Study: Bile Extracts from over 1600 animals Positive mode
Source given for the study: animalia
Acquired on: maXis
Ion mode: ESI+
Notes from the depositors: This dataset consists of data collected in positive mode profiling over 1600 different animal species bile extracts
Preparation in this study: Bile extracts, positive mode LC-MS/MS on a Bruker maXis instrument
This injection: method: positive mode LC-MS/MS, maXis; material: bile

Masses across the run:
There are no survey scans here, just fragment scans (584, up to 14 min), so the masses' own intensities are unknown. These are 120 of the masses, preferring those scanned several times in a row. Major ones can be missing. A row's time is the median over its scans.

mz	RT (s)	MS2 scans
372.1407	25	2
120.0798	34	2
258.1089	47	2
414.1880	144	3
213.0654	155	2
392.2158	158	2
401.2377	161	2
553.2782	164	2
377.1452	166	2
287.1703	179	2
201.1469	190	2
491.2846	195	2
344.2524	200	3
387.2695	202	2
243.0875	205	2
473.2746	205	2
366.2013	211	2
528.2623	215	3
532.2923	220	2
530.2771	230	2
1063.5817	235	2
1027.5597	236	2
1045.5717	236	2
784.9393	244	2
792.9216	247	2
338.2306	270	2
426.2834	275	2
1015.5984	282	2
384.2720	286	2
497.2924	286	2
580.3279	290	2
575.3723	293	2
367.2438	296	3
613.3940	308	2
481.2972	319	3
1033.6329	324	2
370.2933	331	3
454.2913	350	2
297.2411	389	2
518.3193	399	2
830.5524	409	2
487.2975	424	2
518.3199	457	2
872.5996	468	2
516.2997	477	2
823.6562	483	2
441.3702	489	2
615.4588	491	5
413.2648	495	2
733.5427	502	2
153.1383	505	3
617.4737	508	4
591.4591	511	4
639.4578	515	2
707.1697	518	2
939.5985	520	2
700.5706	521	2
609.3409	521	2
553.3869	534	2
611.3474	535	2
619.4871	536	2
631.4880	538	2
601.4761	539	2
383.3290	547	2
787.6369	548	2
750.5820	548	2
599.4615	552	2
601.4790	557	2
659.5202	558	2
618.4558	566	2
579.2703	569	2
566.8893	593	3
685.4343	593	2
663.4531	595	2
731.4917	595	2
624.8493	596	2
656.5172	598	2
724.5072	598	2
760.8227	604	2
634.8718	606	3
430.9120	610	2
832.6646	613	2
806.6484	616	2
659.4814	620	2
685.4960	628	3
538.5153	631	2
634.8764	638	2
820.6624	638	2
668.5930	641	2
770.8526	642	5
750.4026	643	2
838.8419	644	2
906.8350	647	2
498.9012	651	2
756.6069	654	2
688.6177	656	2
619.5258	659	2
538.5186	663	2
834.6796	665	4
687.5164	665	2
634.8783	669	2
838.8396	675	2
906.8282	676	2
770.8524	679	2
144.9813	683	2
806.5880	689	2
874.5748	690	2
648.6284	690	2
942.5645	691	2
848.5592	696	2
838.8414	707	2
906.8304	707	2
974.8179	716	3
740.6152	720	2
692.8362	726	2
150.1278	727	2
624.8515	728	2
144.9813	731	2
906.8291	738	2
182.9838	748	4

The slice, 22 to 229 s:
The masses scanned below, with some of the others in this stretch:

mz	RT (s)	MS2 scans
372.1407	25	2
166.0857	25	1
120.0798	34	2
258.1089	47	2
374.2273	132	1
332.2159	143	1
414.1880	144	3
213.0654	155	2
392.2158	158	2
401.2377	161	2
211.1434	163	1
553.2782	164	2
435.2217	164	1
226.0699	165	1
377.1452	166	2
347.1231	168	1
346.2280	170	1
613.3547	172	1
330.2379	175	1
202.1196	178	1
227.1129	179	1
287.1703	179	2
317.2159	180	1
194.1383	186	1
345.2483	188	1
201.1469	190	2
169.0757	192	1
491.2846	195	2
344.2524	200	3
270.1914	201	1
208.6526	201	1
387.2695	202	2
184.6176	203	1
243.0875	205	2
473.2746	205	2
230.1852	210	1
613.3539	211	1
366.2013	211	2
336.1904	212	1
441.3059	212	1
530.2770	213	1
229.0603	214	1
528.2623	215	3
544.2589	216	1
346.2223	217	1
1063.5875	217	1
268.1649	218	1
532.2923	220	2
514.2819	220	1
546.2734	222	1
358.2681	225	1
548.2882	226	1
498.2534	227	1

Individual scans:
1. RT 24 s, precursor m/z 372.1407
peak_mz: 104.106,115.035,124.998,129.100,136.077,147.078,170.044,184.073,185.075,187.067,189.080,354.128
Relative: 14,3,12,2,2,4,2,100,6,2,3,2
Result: Tentative composition C13H27NO9P+. Estimated probability 0.57. Class: Glycerophospholipids.
Annotated peaks: 124.998 C2H6O4P+; 104.106 C5H14NO+

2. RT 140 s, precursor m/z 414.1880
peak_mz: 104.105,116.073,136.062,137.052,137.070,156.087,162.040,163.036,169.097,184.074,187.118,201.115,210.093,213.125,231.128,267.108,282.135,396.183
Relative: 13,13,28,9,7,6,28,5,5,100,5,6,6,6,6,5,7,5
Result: A weak lead: LPC 8:1;O2, C16H32NO9P, [M+H]+. A better scan would help confirm this. Estimated probability 0.75.
Annotated peaks: 282.135 C14H20NO5+; 169.097 C6H18O3P+; 162.040 C5H8NO5+; 104.105 C5H14NO+

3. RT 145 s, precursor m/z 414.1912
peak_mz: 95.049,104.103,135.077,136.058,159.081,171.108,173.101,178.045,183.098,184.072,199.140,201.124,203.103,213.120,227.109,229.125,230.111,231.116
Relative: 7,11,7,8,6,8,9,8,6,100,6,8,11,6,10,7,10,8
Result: A weak lead: LPC 8:1;O2, C16H32NO9P, [M+H]+. A better scan would help confirm this. Estimated probability 0.68.
Annotated peaks: 230.111 C7H21NO5P+; 201.124 C14H17O+; 184.072 C5H15NO4P+; 159.081 C11H11O+; 136.058 C4H10NO4+; 95.049 C6H7O+

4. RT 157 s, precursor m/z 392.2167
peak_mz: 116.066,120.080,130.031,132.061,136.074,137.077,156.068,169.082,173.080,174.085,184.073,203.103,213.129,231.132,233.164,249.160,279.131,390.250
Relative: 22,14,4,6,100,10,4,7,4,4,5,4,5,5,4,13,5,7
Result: Tentatively Ile-Tyr-Pro, CCC(C)C(N)C(=O)NC(Cc1ccc(O)cc1)C(=O)N1CCCC1C(=O)O or a related isomer (C20H29N3O5, [M+H]+). Estimated probability 0.51. Class: Carboxylic acids and derivatives. A better scan would help confirm this.
Annotated peaks: 279.131 C14H19N2O4+; 249.160 C14H21N2O2+; 233.164 C14H21N2O+; 231.132 C10H19N2O4+; 213.129 C15H17O+; 169.082 C4H13N2O5+; 136.074 C8H10NO+; 120.080 C8H10N+

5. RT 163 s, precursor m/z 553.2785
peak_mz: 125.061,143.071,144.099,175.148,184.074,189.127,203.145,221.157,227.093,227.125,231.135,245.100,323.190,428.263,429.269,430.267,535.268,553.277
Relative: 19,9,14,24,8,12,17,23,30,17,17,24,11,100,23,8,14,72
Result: Mass differences fit H2O to 535.268. Small ions: 125.061 C7H9O2+. No confident formula. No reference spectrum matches.

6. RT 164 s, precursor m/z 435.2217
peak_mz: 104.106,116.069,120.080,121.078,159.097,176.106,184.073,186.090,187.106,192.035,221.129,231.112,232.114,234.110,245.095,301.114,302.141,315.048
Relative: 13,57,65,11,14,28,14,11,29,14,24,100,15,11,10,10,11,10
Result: Small ions: 116.069 C5H10NO2+, 104.106 C5H14NO+. No confident formula. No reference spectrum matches.

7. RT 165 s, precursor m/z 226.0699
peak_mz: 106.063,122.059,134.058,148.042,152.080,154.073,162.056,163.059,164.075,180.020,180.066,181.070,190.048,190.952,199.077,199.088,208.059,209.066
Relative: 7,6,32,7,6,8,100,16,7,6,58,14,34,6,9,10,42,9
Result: Likely formula C10H11NO5 ([M+H]+, ion C10H12NO5+). Estimated probability 0.94.
Annotated peaks: 208.059 C10H10NO4+; 190.048 C10H8NO3+; 180.066 C9H10NO3+; 162.056 C9H8NO2+; 134.058 C8H8NO+; 122.059 C7H8NO+; 106.063 C7H8N+

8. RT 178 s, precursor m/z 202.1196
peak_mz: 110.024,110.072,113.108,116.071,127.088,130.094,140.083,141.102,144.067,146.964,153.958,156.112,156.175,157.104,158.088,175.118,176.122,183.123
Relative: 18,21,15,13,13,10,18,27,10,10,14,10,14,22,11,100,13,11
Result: Mass differences fit C2H5NO2 to 127.088. Small ions: 116.071 C5H10NO2+, 113.108 C6H13N2+. No confident formula. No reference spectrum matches.

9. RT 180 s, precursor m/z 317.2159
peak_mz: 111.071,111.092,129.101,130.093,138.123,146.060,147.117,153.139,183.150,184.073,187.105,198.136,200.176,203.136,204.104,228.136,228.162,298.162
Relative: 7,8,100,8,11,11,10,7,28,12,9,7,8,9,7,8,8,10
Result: Small ions: 153.139 C9H17N2+. Tentative formulas, best first: C14H29N4O4+ 0.10. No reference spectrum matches.

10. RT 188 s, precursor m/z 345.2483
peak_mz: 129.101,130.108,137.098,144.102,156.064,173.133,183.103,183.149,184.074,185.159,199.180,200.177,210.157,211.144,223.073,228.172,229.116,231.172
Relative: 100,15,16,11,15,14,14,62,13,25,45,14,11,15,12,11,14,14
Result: Tentative formulas, best first: C16H33N4O4+ 0.13. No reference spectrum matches.

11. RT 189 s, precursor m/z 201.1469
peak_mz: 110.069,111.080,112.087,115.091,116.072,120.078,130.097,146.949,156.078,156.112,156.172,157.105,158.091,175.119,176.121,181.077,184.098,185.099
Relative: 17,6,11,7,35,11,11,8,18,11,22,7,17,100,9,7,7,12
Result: No confident formula. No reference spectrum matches.

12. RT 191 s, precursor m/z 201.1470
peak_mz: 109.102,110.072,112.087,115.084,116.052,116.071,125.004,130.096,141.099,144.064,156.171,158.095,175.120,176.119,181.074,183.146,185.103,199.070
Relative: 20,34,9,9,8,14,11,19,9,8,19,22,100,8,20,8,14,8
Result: No confident formula. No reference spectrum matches.

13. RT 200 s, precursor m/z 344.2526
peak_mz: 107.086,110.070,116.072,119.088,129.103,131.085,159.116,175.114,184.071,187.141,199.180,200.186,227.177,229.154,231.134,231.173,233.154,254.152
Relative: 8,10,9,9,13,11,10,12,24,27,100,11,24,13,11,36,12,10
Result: Tentative composition C17H34N3O4+. Estimated probability 0.59.
Annotated peaks: 233.154 C15H21O2+; 231.173 C16H23O+; 231.134 C10H19N2O4+; 229.154 C11H21N2O3+; 199.180 C11H23N2O+; 187.141 C9H19N2O2+; 184.071 C7H10N3O3+; 159.116 C12H15+; 131.085 C10H11+; 129.103 C6H13N2O+; 110.070 C5H8N3+; 107.086 C8H11+

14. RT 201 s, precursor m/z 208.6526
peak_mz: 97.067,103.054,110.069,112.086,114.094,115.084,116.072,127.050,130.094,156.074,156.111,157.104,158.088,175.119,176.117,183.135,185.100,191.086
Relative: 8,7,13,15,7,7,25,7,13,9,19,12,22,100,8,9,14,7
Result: No confident formula. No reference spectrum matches.

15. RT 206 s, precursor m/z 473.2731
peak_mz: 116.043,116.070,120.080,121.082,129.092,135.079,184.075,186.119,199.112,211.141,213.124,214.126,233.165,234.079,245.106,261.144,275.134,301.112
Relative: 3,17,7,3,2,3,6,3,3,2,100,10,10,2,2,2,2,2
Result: Ion formula C25H37N4O5+; adduct and structure open. Estimated probability 0.98.
Annotated peaks: 233.165 C14H21N2O+; 213.124 C10H17N2O3+; 184.075 C12H10NO+; 120.080 C8H10N+; 116.070 C5H10NO2+

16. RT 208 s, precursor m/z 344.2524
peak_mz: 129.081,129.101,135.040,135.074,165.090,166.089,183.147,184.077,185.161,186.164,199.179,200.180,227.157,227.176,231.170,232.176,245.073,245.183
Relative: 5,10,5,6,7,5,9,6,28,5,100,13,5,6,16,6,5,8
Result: Likely formula C17H33N3O4 ([M+H]+, ion C17H34N3O4+). Estimated probability 0.79.
Annotated peaks: 245.183 C12H25N2O3+; 231.170 C11H23N2O3+; 227.176 C12H23N2O2+; 199.179 C11H23N2O+; 183.147 C10H19N2O+; 165.090 C10H13O2+; 135.074 C4H11N2O3+; 135.040 C3H7N2O4+; 129.101 C6H13N2O+

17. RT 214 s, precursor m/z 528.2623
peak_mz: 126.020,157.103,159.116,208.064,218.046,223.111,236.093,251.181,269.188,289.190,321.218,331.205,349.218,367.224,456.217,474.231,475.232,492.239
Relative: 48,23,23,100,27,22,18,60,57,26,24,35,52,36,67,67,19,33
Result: Tentative composition C26H42NO8S+. Estimated probability 0.54. Class: Steroids and steroid derivatives.
Annotated peaks: 492.239 C26H38NO6S+; 474.231 C26H36NO5S+; 456.217 C26H34NO4S+; 367.224 C24H31O3+; 321.218 C23H29O+; 269.188 C19H25O+; 223.111 C16H15O+; 208.064 C7H14NO4S+; 159.116 C12H15+; 157.103 C9H17S+

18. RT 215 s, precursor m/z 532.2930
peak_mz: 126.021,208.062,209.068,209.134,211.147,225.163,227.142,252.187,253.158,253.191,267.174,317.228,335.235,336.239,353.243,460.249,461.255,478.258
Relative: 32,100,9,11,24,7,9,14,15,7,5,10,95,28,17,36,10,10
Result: Likely formula C26H45NO8S ([M+H]+, ion C26H46NO8S+). Estimated probability 0.99.
Annotated peaks: 478.258 C26H40NO5S+; 460.249 C26H38NO4S+; 353.243 C24H33O2+; 335.235 C24H31O+; 253.191 C19H25+; 253.158 C18H21O+; 227.142 C16H19O+; 225.163 C17H21+; 211.147 C16H19+; 208.062 C7H14NO4S+; 126.021 C2H8NO3S+

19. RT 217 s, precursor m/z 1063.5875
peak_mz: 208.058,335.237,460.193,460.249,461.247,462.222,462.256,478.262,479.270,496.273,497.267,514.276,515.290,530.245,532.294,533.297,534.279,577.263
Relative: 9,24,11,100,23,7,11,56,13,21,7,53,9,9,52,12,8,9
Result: Ion formula C52H91N2O16S2+; adduct and structure open. Estimated probability 0.94.

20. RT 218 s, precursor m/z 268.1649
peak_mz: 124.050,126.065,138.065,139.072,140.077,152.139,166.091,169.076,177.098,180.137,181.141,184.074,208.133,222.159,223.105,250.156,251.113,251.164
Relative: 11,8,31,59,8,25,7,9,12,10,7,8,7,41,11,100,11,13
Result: Likely formula C13H21N3O3 ([M+H]+, ion C13H22N3O3+). Estimated probability 0.87.
Annotated peaks: 250.156 C13H20N3O2+; 223.105 C11H15N2O3+; 222.159 C12H20N3O+; 208.133 C12H18NO2+; 180.137 C11H18NO+; 169.076 C11H9N2+; 138.065 C6H8N3O+; 126.065 C5H8N3O+; 124.050 C5H6N3O+

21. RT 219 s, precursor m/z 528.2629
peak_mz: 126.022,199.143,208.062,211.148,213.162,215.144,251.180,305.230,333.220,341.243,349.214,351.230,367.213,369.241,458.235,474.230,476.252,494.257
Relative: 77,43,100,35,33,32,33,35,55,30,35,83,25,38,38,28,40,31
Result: Tentative composition C26H42NO8S+. A better scan would help confirm this. Estimated probability 0.86.
Annotated peaks: 474.230 C26H36NO5S+; 341.243 C23H33O2+; 213.162 C16H21+

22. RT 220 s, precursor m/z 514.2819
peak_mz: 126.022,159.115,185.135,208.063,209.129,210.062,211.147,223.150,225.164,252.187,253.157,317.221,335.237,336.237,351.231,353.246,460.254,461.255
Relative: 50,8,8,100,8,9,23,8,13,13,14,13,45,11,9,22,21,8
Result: Appears at about the same time as scan 18, and together they fit one molecule, C26H45NO8S, as [M+H]+ there and [M+H-H2O]+ here. The ion is then C26H44NO7S+.
Annotated peaks: 460.254 C26H38NO4S+; 317.221 C24H29+; 223.150 C14H23S+; 211.147 C16H19+; 209.129 C16H17+; 208.063 C7H14NO4S+; 185.135 C11H21S+; 159.115 C12H15+; 126.022 C2H8NO3S+

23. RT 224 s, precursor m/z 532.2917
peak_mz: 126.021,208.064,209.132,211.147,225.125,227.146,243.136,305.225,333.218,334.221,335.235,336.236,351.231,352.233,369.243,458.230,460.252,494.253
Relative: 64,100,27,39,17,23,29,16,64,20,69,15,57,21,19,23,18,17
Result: Likely formula C26H45NO8S ([M+H]+, ion C26H46NO8S+). A better scan would help confirm this. Estimated probability 0.85.
Annotated peaks: 460.252 C26H38NO4S+; 333.218 C24H29O+; 243.136 C16H19O2+; 227.146 C13H23OS+; 225.125 C16H17O+; 211.147 C16H19+; 209.132 C16H17+; 208.064 C7H14NO4S+; 126.021 C2H8NO3S+

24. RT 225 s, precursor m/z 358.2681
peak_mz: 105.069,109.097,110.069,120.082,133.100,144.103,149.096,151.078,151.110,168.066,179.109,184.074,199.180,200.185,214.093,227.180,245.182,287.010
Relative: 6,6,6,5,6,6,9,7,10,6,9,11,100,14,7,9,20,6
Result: Likely formula C18H35N3O4 ([M+H]+, ion C18H36N3O4+). Estimated probability 0.76.
Chance of each structure for C18H35N3O4 [M+H]+: Leu-leu-leu, CC(C)CC(N)C(=O)NC(CC(C)C)C(=O)NC(CC(C)C)C(=O)O, p=0.23; Ile-Ile-Ile, CCC(C)C(N)C(=O)NC(C(=O)NC(C(=O)O)C(C)CC)C(C)CC, p=0.11; Leu-Ile-Ile, CCC(C)C(NC(=O)C(NC(=O)C(N)CC(C)C)C(C)CC)C(=O)O, p=0.07; Leu-Leu-Ile, CCC(C)C(NC(=O)C(CC(C)C)NC(=O)C(N)CC(C)C)C(=O)O, p=0.05; something else, p=0.54
Annotated peaks: 227.180 C17H23+; 199.180 C11H23N2O+; 168.066 C8H10NO3+; 151.110 C10H15O+; 149.096 C10H13O+; 144.103 C7H14NO2+; 133.100 C10H13+; 110.069 C5H8N3+; 105.069 C8H9+

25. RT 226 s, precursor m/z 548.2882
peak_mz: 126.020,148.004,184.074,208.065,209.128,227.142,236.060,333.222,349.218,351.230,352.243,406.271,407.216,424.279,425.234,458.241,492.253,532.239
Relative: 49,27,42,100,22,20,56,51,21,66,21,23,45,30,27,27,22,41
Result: No confident formula. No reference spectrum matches.

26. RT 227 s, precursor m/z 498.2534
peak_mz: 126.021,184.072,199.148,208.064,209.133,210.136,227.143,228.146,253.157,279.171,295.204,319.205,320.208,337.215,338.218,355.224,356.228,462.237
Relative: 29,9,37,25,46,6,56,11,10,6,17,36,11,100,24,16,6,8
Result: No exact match. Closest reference: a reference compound, CC(CCC(=O)NCCS(=O)(=O)O)C1CCC2C3C(O)CC4CC(=O)CCC4(C)C3CC(O)C12C ([M+H-H2O]+ 496.2727), shifted by +1.9793 (+O -CH2). 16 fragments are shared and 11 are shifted. Ion formula C25H40NO7S+. The formula is firmer than the structure.
Annotated peaks: 355.224 C23H31O3+; 295.204 C21H27O+; 253.157 C18H21O+; 208.064 C7H14NO4S+; 126.021 C2H8NO3S+

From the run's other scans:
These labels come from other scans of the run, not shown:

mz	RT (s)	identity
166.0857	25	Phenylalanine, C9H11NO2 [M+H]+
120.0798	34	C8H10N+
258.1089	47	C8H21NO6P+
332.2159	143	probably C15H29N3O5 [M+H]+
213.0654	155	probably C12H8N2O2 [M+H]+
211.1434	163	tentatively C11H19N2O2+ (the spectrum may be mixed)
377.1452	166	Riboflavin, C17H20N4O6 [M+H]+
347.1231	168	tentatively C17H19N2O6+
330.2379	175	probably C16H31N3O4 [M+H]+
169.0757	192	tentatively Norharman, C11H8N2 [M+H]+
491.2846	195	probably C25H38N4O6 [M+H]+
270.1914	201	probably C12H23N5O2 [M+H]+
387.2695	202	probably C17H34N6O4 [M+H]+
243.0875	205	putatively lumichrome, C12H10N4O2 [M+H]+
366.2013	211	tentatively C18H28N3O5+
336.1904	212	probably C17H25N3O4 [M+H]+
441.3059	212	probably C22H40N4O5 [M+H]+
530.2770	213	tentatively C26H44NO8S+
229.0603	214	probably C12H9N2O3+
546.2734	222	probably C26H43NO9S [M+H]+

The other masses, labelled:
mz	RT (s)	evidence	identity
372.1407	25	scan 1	tentatively C13H27NO9P+
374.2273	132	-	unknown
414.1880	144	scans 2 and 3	tentatively LPC 8:1;O2, C16H32NO9P [M+H]+
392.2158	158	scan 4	tentatively Ile-Tyr-Pro or an isomer, C20H29N3O5 [M+H]+
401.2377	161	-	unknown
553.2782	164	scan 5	unknown
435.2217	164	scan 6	unknown
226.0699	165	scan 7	probably C10H11NO5 [M+H]+
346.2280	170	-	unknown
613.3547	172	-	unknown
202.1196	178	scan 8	unknown
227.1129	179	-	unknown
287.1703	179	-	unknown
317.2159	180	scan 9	unknown
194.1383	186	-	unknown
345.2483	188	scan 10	unknown
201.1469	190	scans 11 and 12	unknown
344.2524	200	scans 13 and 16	probably C17H33N3O4 [M+H]+
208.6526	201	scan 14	unknown
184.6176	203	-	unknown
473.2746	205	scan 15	C25H37N4O5+
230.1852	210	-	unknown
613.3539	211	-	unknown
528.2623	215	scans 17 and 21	tentatively C26H42NO8S+
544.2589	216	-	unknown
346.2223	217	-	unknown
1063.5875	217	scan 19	C52H91N2O16S2+
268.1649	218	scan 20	probably C13H21N3O3 [M+H]+
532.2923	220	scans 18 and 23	probably C26H45NO8S [M+H]+
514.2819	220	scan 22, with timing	probably [M+H-H2O]+ of the molecule that gives 532.2923 (C26H45NO8S)
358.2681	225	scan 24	probably C18H35N3O4 [M+H]+
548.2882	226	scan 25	unknown
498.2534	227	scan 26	C25H40NO7S+

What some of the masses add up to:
- At 220 s, 2 masses probably come from one molecule, C26H45NO8S: 532.2923 [M+H]+ and 514.2819 [M+H-H2O]+.